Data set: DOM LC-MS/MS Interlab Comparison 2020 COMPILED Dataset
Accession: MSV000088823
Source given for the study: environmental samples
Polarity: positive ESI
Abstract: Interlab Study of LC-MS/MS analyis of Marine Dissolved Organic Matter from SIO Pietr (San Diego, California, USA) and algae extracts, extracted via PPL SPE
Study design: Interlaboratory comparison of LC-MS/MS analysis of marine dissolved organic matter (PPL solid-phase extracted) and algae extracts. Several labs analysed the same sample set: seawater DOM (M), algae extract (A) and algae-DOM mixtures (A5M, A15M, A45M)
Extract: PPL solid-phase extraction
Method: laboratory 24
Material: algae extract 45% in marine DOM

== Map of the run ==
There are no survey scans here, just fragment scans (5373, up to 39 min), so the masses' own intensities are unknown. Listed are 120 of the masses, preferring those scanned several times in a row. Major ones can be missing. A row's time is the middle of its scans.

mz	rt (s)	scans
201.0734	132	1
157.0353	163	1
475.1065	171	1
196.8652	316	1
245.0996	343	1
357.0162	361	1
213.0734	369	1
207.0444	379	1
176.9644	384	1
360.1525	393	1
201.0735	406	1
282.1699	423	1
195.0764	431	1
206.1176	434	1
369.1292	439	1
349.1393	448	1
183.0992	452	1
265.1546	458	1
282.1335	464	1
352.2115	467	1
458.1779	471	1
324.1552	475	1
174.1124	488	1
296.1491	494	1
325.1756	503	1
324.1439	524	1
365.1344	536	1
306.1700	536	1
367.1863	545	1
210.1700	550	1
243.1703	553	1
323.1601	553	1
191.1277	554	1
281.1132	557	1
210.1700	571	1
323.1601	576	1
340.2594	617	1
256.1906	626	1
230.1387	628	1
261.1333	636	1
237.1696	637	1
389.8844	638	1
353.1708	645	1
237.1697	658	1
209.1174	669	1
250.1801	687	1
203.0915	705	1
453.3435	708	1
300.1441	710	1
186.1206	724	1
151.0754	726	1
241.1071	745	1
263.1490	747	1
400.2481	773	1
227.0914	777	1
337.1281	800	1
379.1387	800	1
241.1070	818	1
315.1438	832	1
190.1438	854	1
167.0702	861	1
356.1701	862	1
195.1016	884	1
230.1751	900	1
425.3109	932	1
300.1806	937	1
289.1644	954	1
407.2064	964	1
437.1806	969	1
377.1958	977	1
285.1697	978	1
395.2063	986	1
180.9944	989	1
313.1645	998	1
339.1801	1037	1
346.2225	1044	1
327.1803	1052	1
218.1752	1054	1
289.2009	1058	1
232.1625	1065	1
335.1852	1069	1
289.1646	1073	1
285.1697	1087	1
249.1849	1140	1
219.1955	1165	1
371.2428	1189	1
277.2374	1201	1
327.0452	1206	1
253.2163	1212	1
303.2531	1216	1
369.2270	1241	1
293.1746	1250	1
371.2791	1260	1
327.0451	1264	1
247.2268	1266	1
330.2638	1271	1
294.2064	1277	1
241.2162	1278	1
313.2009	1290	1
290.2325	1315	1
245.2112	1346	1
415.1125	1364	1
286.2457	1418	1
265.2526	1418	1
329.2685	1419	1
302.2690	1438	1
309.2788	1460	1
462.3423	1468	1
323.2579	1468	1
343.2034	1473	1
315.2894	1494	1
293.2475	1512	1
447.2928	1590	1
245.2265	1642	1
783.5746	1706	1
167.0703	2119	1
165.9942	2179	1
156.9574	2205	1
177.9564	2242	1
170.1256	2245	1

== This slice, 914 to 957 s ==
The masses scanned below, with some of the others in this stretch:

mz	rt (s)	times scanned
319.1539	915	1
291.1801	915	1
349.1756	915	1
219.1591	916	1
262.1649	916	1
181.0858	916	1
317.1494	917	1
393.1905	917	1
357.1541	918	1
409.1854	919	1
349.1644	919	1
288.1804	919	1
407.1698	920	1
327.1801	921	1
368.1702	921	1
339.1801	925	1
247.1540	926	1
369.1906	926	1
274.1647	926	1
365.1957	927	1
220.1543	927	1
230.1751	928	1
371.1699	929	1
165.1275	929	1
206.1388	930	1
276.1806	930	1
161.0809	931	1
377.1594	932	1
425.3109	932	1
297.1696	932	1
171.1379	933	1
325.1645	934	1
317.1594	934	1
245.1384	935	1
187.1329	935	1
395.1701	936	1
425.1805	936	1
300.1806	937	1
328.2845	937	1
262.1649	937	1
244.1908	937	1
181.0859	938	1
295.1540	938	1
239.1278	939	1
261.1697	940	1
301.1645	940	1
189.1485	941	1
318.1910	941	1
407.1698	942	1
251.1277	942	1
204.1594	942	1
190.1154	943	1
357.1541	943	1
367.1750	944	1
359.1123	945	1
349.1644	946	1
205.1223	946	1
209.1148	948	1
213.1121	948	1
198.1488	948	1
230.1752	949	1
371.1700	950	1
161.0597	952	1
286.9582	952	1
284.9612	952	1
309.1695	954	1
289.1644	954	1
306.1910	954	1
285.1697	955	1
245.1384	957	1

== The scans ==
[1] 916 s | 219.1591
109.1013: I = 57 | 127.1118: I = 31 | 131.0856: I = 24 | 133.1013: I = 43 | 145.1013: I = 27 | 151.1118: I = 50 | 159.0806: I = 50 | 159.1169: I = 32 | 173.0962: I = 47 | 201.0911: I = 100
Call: C11H23O4+; most likely C11H22O4 as [M+H]+. No structure assigned.

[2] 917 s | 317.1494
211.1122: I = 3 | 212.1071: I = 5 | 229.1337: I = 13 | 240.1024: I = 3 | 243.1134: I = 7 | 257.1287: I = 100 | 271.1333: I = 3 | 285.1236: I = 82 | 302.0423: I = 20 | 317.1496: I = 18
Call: Fragment formulas: 285.1236 C16H17N2O3+, 257.1287 C15H17N2O2+, 229.1337 C14H17N2O+. C17H21N2O4+; most likely C17H20N2O4 as [M+H]+. No structure assigned.
Structure candidates for C17H20N2O4 [M+H]+, most likely first:
- C=CC1=C(C)C(=CC2=C(C)C(CCC(=O)OC)C(=O)N2)NC1=O (in silico) (0.14)
- CCC1=C(C=C2NC(=O)C(C=CC(=O)OC)=C2C)NC(=O)C1C (in silico) (0.04)
- other (0.82)

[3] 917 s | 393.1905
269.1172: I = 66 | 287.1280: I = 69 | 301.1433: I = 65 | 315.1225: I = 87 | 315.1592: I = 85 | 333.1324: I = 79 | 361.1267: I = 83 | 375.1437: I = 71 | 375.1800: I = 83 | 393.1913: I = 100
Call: Fragment formulas: 375.1800 C21H27O6+, 315.1592 C19H23O4+, 315.1225 C18H19O5+, 301.1433 C18H21O4+, 287.1280 C17H19O4+. C21H29O7+; most likely C21H28O7 as [M+H]+. No structure assigned.

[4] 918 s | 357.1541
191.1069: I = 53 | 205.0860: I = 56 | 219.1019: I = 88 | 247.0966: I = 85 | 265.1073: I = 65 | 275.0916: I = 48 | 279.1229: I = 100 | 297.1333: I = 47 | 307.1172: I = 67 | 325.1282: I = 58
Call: Fragment formulas: 307.1172 C16H19O6+, 279.1229 C15H19O5+, 247.0966 C14H15O4+, 219.1019 C13H15O3+. C17H25O8+; most likely C17H24O8 as [M+H]+. No structure assigned.

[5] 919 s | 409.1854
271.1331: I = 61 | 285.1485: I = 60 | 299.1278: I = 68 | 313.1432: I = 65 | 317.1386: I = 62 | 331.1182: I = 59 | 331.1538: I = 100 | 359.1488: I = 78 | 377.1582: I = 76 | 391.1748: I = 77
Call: Assigned ions: 359.1488 C20H23O6+, 331.1538 C19H23O5+. C21H29O8+; most likely C21H28O8 as [M+H]+. No structure assigned.

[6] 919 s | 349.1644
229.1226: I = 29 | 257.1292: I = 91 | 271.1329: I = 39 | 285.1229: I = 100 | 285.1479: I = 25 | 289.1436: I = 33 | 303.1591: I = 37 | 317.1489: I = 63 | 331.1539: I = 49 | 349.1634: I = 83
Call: Assigned product ions: 331.1539 C19H23O5+, 303.1591 C18H23O4+, 289.1436 C17H21O4+, 271.1329 C17H19O3+. Ion formula probably C19H25O6+.

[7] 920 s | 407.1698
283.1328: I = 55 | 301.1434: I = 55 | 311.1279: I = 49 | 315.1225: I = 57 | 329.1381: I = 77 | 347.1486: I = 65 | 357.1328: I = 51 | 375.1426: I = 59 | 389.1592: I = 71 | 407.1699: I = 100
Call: Fragments: 389.1592 C21H25O7+, 329.1381 C19H21O5+. C21H27O8+; most likely C21H26O8 as [M+H]+. No structure assigned.

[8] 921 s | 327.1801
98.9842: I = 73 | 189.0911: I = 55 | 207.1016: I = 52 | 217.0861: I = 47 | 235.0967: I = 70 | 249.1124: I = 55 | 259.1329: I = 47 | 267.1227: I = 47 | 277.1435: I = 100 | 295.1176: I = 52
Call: Composition C17H27O6+; not identified further. Another ion of the same compound would help confirm this.

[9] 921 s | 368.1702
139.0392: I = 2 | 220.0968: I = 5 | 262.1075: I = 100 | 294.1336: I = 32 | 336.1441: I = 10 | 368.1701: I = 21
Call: Composition C18H26NO7+; not identified further.

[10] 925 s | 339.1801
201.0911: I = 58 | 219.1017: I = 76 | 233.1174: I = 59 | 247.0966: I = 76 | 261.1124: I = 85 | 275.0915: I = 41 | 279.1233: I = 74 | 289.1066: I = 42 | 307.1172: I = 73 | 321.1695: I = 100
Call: Assigned ions: 321.1695 C18H25O5+, 279.1233 C15H19O5+, 261.1124 C15H17O4+, 219.1017 C13H15O3+. C18H27O6+; most likely C18H26O6 as [M+H]+. No structure assigned.

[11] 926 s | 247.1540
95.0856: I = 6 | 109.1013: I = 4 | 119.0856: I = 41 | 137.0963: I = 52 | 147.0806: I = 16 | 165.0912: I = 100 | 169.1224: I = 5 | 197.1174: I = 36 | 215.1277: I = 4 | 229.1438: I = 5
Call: Fragments: 165.0912 C10H13O2+, 137.0963 C9H13O+. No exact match. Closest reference: Hydroxysebacic acid, O=C(O)CCCCCCC(O)CC(=O)O ([M+H]+ 219.1227), shifted by +28.0313 (+C2H4). Ion C12H23O5+, neutral C12H22O5. The link is tentative.

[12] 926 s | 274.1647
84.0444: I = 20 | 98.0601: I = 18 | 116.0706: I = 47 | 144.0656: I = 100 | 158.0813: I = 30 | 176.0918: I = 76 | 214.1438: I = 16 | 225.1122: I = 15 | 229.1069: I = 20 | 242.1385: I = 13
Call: Fragments: 176.0918 C7H14NO4+, 144.0656 C6H10NO3+. Likely Glu-C8:0, CCCCCCCC(=O)NC(CCC(=O)O)C(=O)O or a close isomer (C13H23NO5, [M+H]+). Class: Carboxylic acids and derivatives.

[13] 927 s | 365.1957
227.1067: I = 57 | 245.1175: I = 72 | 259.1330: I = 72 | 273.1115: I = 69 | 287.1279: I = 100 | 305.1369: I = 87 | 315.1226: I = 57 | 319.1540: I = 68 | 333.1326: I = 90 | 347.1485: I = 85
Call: Peaks explained: 319.1540 C18H23O5+, 287.1279 C17H19O4+, 259.1330 C16H19O3+, 245.1175 C15H17O3+. C20H29O6+; most likely C20H28O6 as [M+H]+. No structure assigned.

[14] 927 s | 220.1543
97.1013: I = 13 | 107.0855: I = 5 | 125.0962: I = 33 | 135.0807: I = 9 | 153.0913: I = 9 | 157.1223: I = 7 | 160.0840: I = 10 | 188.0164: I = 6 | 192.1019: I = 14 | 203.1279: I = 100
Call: Assigned ions: 203.1279 C10H19O4+, 135.0807 C9H11O+, 125.0962 C8H13O+, 97.1013 C7H13+. C10H22NO4+; most likely C10H18O4 as [M+NH4]+. No structure assigned.
Structure candidates for C10H18O4 [M+NH4]+, most likely first:
- COC(=O)CCCCCCCC(=O)O (0.23)
- Sebacic acid, O=C(O)CCCCCCCCC(=O)O (0.21)
- other (0.56)

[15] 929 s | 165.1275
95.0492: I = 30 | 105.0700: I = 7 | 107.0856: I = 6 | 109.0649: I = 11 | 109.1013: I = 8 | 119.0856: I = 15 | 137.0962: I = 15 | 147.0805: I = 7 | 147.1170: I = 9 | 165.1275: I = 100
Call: Assigned product ions: 147.1170 C11H15+, 137.0962 C9H13O+, 119.0856 C9H11+, 109.1013 C8H13+, 109.0649 C7H9O+, 95.0492 C6H7O+. Composition C11H17O+; not identified further.

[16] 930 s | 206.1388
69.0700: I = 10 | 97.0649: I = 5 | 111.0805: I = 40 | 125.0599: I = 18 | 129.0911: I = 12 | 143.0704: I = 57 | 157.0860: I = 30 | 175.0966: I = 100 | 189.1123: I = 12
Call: Assigned product ions: 175.0966 C8H15O4+, 143.0704 C7H11O3+, 111.0805 C7H11O+. C9H20NO4+; most likely C9H16O4 as [M+NH4]+. No structure assigned.
Structure candidates for C9H16O4 [M+NH4]+, most likely first:
- Dimethyl pimelate, COC(=O)CCCCCC(=O)OC (0.07)
- Azelaic acid, O=C(O)CCCCCCCC(=O)O (0.04)
- dimethyl 2-butylpropanedioate, CCCCC(C(=O)OC)C(=O)OC (0.03)
- other (0.86)

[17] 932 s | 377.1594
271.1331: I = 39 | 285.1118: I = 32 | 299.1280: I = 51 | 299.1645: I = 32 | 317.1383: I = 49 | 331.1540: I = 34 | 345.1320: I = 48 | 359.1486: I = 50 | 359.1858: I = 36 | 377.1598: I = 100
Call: Assigned product ions: 359.1486 C20H23O6+, 299.1280 C18H19O4+. Composition C20H25O7+; not identified further.

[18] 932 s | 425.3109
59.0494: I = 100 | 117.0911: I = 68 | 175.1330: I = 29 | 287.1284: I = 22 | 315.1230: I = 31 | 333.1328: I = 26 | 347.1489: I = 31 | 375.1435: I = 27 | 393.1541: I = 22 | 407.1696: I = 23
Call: Peaks explained: 175.1330 C9H19O3+, 117.0911 C6H13O2+, 59.0494 C3H7O+. [M+H]+ of C21H44O8; best candidate, uncertain: PPG (7), CC(O)COC(C)COC(C)COC(C)COC(C)COC(C)COC(C)CO. Some main peaks are unassigned, so the spectrum may be mixed.

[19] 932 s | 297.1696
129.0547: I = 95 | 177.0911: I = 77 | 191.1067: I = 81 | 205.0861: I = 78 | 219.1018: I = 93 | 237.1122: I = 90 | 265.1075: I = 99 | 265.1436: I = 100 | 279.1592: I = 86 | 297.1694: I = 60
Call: Fragment formulas: 279.1592 C16H23O4+, 265.1436 C15H21O4+, 237.1122 C13H17O4+, 219.1018 C13H15O3+, 191.1067 C12H15O2+, 129.0547 C6H9O3+. Composition C16H25O5+; not identified further.

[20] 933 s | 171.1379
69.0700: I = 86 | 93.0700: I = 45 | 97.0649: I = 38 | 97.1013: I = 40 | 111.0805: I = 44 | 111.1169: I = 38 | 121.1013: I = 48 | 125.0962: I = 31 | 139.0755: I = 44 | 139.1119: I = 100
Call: Fragments: 139.1119 C9H15O+, 121.1013 C9H13+, 69.0700 C5H9+. Composition C10H19O2+; not identified further.

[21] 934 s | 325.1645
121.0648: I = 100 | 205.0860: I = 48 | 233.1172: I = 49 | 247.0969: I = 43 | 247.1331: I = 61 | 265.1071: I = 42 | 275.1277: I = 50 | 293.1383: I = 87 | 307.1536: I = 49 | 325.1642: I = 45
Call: Fragments: 293.1383 C16H21O5+, 247.1331 C15H19O3+, 121.0648 C8H9O+. C17H25O6+; most likely C17H24O6 as [M+H]+. No structure assigned.

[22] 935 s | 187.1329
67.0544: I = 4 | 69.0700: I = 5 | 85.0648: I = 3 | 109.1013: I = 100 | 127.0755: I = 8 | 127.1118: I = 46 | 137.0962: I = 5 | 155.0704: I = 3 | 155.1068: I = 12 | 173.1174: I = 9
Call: Peaks explained: 173.1174 C9H17O3+, 155.1068 C9H15O2+, 137.0962 C9H13O+, 127.1118 C8H15O+, 127.0755 C7H11O2+, 109.1013 C8H13+. Composition C10H19O3+; not identified further.

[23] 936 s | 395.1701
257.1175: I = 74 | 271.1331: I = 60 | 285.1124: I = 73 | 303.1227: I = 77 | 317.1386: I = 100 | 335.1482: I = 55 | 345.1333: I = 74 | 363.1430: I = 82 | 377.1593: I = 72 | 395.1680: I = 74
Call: Precursor loses H2O to 377.1593, CH4O to 363.1430, C2H4O2 to 335.1482.

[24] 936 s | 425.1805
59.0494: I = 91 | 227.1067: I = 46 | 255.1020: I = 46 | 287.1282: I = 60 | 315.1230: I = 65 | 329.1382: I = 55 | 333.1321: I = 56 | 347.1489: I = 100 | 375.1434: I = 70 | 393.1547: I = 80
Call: Assigned ions: 347.1489 C19H23O6+, 59.0494 C3H7O+. C21H29O9+; most likely C21H28O9 as [M+H]+. No structure assigned.

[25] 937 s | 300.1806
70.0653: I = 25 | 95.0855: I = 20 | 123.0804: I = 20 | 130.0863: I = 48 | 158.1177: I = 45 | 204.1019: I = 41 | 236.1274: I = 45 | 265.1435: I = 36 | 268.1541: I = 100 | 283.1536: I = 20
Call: Composition C15H26NO5+; not identified further.

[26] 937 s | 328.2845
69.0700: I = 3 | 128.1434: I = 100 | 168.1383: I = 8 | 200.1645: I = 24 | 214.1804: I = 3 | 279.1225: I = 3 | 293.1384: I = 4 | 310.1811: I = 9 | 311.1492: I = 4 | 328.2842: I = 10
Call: Assigned ions: 200.1645 C11H22NO2+, 168.1383 C10H18NO+, 128.1434 C8H18N+. Composition C19H38NO3+; not identified further.

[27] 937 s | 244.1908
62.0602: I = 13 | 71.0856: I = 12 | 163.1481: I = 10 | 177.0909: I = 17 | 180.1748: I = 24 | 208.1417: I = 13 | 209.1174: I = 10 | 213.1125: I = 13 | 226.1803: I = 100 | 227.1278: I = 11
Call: Peaks explained: 226.1803 C13H24NO2+, 180.1748 C12H22N+, 62.0602 C2H8NO+. [M+H]+ of C13H25NO3; a weak lead is N-Undecanoylglycine, CCCCCCCCCCC(=O)NCC(=O)O or something close to it.
Structure candidates for C13H25NO3 [M+H]+, most likely first:
- N-Undecanoylglycine, CCCCCCCCCCC(=O)NCC(=O)O (0.43)
- other (0.57)

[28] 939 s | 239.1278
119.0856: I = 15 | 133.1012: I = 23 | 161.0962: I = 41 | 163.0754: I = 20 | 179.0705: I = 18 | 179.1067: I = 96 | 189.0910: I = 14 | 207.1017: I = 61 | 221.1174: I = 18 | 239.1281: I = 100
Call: Assigned ions: 207.1017 C12H15O3+, 179.1067 C11H15O2+, 161.0962 C11H13O+, 133.1012 C10H13+. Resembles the [M+H]+ spectrum of Methyl jasmonate (CCC=CCC1C(=O)CCC1CC(=O)OC, m/z 225.1485); the precursor differs by +O -H2. Ion C13H19O4+, neutral C13H18O4. The formula is firmer than the structure.

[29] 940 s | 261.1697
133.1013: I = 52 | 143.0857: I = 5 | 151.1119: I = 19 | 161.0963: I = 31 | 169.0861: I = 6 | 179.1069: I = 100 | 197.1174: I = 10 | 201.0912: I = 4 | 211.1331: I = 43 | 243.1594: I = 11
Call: Fragments: 179.1069 C11H15O2+, 133.1013 C10H13+. C13H25O5+; most likely C13H24O5 as [M+H]+. No structure assigned.

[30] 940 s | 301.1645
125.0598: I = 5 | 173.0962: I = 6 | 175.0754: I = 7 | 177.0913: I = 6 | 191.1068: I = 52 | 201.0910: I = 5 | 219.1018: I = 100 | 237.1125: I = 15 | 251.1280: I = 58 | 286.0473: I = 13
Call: Fragments: 251.1280 C14H19O4+, 219.1018 C13H15O3+. C15H25O6+; most likely C15H24O6 as [M+H]+. No structure assigned.

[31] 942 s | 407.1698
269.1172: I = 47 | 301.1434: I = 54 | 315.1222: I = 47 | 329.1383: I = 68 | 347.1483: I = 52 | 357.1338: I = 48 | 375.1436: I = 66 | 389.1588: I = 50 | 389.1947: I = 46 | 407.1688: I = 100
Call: Assigned product ions: 375.1436 C20H23O7+, 347.1483 C19H23O6+, 329.1383 C19H21O5+, 301.1434 C18H21O4+. C21H27O8+; most likely C21H26O8 as [M+H]+. No structure assigned.
Structure candidates for C21H26O8 [M+H]+, most likely first:
- Ailantinol A, COC(=O)C(C)C1CC(=O)OC2CC3C(C)=CC(=O)C(O)C3(C)C3C(=O)OCC213 (0.30)
- COC(=O)CC1C(C)C(=O)OC2CC3C(C)=CC(=O)C(O)C3(C)C3C(=O)OCC213 (0.03)
- other (0.67)

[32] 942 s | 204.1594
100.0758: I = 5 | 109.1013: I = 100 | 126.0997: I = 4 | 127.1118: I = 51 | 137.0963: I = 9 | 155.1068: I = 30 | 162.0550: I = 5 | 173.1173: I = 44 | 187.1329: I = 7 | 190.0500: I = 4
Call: Assigned ions: 187.1329 C10H19O3+, 173.1173 C9H17O3+, 155.1068 C9H15O2+, 137.0963 C9H13O+, 127.1118 C8H15O+, 109.1013 C8H13+. Composition C10H22NO3+; not identified further.

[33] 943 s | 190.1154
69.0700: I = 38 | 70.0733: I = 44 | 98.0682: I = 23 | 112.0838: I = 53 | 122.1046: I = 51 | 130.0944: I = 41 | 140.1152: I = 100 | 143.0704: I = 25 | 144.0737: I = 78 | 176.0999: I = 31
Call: Composition C9H17O4+; not identified further. What was isolated is the M+1 isotope of that ion.

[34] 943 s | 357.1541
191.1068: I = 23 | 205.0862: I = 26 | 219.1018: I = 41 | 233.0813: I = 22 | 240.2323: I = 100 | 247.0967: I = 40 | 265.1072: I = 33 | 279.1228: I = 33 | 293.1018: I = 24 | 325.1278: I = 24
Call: Fragments: 279.1228 C15H19O5+, 247.0967 C14H15O4+, 219.1018 C13H15O3+. C17H25O8+; most likely C17H24O8 as [M+H]+. No structure assigned.

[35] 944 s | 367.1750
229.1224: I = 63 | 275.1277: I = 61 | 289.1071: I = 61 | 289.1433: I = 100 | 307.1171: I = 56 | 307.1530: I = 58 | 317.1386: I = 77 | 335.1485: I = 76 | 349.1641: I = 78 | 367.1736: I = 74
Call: Fragments: 349.1641 C19H25O6+, 335.1485 C18H23O6+, 317.1386 C18H21O5+, 289.1433 C17H21O4+, 275.1277 C16H19O4+, 229.1224 C15H17O2+. C19H27O7+; most likely C19H26O7 as [M+H]+. No structure assigned.

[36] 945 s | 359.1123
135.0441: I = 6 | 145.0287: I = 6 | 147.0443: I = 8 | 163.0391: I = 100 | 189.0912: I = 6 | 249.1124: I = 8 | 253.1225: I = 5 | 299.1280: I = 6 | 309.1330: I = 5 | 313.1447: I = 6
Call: Assigned product ions: 163.0391 C9H7O3+, 147.0443 C9H7O2+, 145.0287 C9H5O2+. Ion formula probably C19H19O7+.

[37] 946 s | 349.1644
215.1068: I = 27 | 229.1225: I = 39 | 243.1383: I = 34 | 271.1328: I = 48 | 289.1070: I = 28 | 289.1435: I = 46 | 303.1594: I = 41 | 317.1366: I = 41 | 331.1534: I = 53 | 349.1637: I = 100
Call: Fragments: 331.1534 C19H23O5+, 289.1435 C17H21O4+, 271.1328 C17H19O3+. Composition C19H25O6+; not identified further.

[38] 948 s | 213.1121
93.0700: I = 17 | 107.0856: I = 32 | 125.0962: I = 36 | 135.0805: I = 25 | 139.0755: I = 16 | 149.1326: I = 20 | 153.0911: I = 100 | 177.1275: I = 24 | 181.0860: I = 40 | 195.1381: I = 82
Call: Assigned ions: 181.0860 C10H13O3+, 153.0911 C9H13O2+, 125.0962 C8H13O+, 107.0856 C8H11+. C11H17O4+; most likely C11H16O4 as [M+H]+. No structure assigned.

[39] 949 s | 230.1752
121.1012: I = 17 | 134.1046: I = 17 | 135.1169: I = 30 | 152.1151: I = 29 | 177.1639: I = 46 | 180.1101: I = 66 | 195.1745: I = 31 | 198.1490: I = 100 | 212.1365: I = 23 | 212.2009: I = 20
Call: Fragments: 198.1490 C11H20NO2+, 135.1169 C10H15+, 121.1012 C9H13+. Composition C12H24NO3+; not identified further. Some main peaks are unassigned, so the spectrum may be mixed.

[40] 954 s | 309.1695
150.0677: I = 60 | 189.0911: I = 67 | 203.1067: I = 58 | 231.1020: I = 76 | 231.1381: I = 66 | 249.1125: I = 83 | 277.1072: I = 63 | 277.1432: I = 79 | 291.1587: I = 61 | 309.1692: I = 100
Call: Fragment formulas: 277.1432 C16H21O4+, 249.1125 C14H17O4+, 231.1020 C14H15O3+, 189.0911 C12H13O2+. Composition C17H25O5+; not identified further.

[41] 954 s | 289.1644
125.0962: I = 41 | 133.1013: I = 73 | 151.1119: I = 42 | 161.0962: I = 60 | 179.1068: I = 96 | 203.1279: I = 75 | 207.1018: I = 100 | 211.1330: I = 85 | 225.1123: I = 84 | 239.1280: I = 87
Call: Fragments: 207.1018 C12H15O3+, 179.1068 C11H15O2+. C14H25O6+; most likely C14H24O6 as [M+H]+. No structure assigned.

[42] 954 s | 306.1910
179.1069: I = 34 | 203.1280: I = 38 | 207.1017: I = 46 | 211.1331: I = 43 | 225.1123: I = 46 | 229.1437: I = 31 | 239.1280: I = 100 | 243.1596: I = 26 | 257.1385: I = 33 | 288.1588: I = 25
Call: Elutes with scan 41, and the two masses fit one molecule, C14H24O6, as [M+H]+ there and [M+NH4]+ here. The ion is then C14H28NO6+.

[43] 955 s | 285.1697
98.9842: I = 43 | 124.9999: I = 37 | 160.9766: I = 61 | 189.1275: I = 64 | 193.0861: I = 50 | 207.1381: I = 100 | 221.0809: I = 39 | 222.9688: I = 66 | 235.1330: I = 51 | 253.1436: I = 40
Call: Peaks explained: 207.1381 C13H19O2+, 189.1275 C13H17O+. C15H25O5+; most likely C15H24O5 as [M+H]+. No structure assigned.

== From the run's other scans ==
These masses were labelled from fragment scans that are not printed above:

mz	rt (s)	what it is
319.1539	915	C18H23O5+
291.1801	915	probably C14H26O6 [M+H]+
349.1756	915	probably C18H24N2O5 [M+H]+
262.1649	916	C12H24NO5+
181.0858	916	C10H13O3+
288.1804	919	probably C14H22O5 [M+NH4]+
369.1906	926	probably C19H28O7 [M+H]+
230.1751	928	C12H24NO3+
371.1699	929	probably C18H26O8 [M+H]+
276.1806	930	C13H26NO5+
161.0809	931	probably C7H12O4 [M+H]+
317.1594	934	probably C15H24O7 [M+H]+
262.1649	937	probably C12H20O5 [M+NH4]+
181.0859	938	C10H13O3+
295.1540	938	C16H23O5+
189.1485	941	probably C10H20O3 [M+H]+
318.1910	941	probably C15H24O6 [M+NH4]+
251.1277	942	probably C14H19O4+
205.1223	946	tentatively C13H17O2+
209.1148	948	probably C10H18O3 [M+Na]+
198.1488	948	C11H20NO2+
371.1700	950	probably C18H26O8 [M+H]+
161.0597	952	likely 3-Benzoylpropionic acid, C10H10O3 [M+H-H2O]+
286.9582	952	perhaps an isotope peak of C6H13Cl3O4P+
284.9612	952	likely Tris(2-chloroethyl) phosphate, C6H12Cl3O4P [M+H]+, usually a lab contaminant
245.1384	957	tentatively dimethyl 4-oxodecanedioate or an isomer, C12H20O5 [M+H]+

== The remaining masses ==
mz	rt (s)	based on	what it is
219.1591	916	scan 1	probably C11H22O4 [M+H]+
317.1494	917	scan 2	probably C17H20N2O4 [M+H]+
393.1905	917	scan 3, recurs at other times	probably C21H28O7 [M+H]+ (perhaps background, or a peak's tail)
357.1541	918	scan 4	probably C17H24O8 [M+H]+
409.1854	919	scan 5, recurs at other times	probably C21H28O8 [M+H]+ (perhaps background, or a peak's tail)
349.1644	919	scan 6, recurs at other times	tentatively C19H25O6+ (perhaps background, or a peak's tail)
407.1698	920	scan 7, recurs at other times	probably C21H26O8 [M+H]+ (perhaps background, or a peak's tail)
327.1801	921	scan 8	probably C17H27O6+
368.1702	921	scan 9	C18H26NO7+
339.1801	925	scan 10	probably C18H26O6 [M+H]+
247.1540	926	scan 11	probably C12H22O5 [M+H]+
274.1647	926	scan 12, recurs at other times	likely Glu-C8:0 or an isomer, C13H23NO5 [M+H]+ (perhaps background, or a peak's tail)
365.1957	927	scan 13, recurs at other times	probably C20H28O6 [M+H]+ (perhaps background, or a peak's tail)
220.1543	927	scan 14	probably C10H18O4 [M+NH4]+
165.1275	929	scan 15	C11H17O+
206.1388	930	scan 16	probably C9H16O4 [M+NH4]+
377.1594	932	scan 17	C20H25O7+
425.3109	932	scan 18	tentatively PPG (7), C21H44O8 [M+H]+ (the spectrum may be mixed), usually a lab contaminant
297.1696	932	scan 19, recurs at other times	C16H25O5+ (perhaps background, or a peak's tail)
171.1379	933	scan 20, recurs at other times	C10H19O2+ (perhaps background, or a peak's tail)
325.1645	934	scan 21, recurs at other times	probably C17H24O6 [M+H]+ (perhaps background, or a peak's tail)
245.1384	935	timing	probably [M+H]+ of the molecule that gives 262.1649 (C12H20O5)
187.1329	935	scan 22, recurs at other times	C10H19O3+ (perhaps background, or a peak's tail)
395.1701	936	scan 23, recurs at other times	unassigned (perhaps background, or a peak's tail)
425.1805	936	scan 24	probably C21H28O9 [M+H]+
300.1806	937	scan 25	C15H26NO5+
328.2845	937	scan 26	C19H38NO3+
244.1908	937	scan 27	tentatively N-Undecanoylglycine or an isomer, C13H25NO3 [M+H]+
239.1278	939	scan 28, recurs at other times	probably C13H18O4 [M+H]+ (perhaps background, or a peak's tail)
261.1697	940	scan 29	probably C13H24O5 [M+H]+
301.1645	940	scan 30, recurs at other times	probably C15H24O6 [M+H]+ (perhaps background, or a peak's tail)
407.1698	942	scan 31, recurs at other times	probably C21H26O8 [M+H]+ (perhaps background, or a peak's tail)
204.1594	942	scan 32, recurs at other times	C10H22NO3+ (perhaps background, or a peak's tail)
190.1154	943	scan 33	perhaps an isotope peak of C9H17O4+
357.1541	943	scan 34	probably C17H24O8 [M+H]+
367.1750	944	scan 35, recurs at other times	probably C19H26O7 [M+H]+ (perhaps background, or a peak's tail)
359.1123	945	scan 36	tentatively C19H19O7+
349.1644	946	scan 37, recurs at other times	C19H25O6+ (perhaps background, or a peak's tail)
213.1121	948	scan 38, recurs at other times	probably C11H16O4 [M+H]+ (perhaps background, or a peak's tail)
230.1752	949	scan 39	probably C12H24NO3+ (the spectrum may be mixed)
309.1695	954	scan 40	C17H25O5+
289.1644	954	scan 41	probably C14H24O6 [M+H]+
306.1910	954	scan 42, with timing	probably [M+NH4]+ of the molecule that gives 289.1644 (C14H24O6)
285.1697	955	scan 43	probably C15H24O5 [M+H]+

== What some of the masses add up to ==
- At 937 s, 2 masses probably come from one molecule, C12H20O5: 262.1649 [M+NH4]+ and 245.1384 [M+H]+.
- At 954 s, 2 masses probably come from one molecule, C14H24O6: 289.1644 [M+H]+ and 306.1910 [M+NH4]+.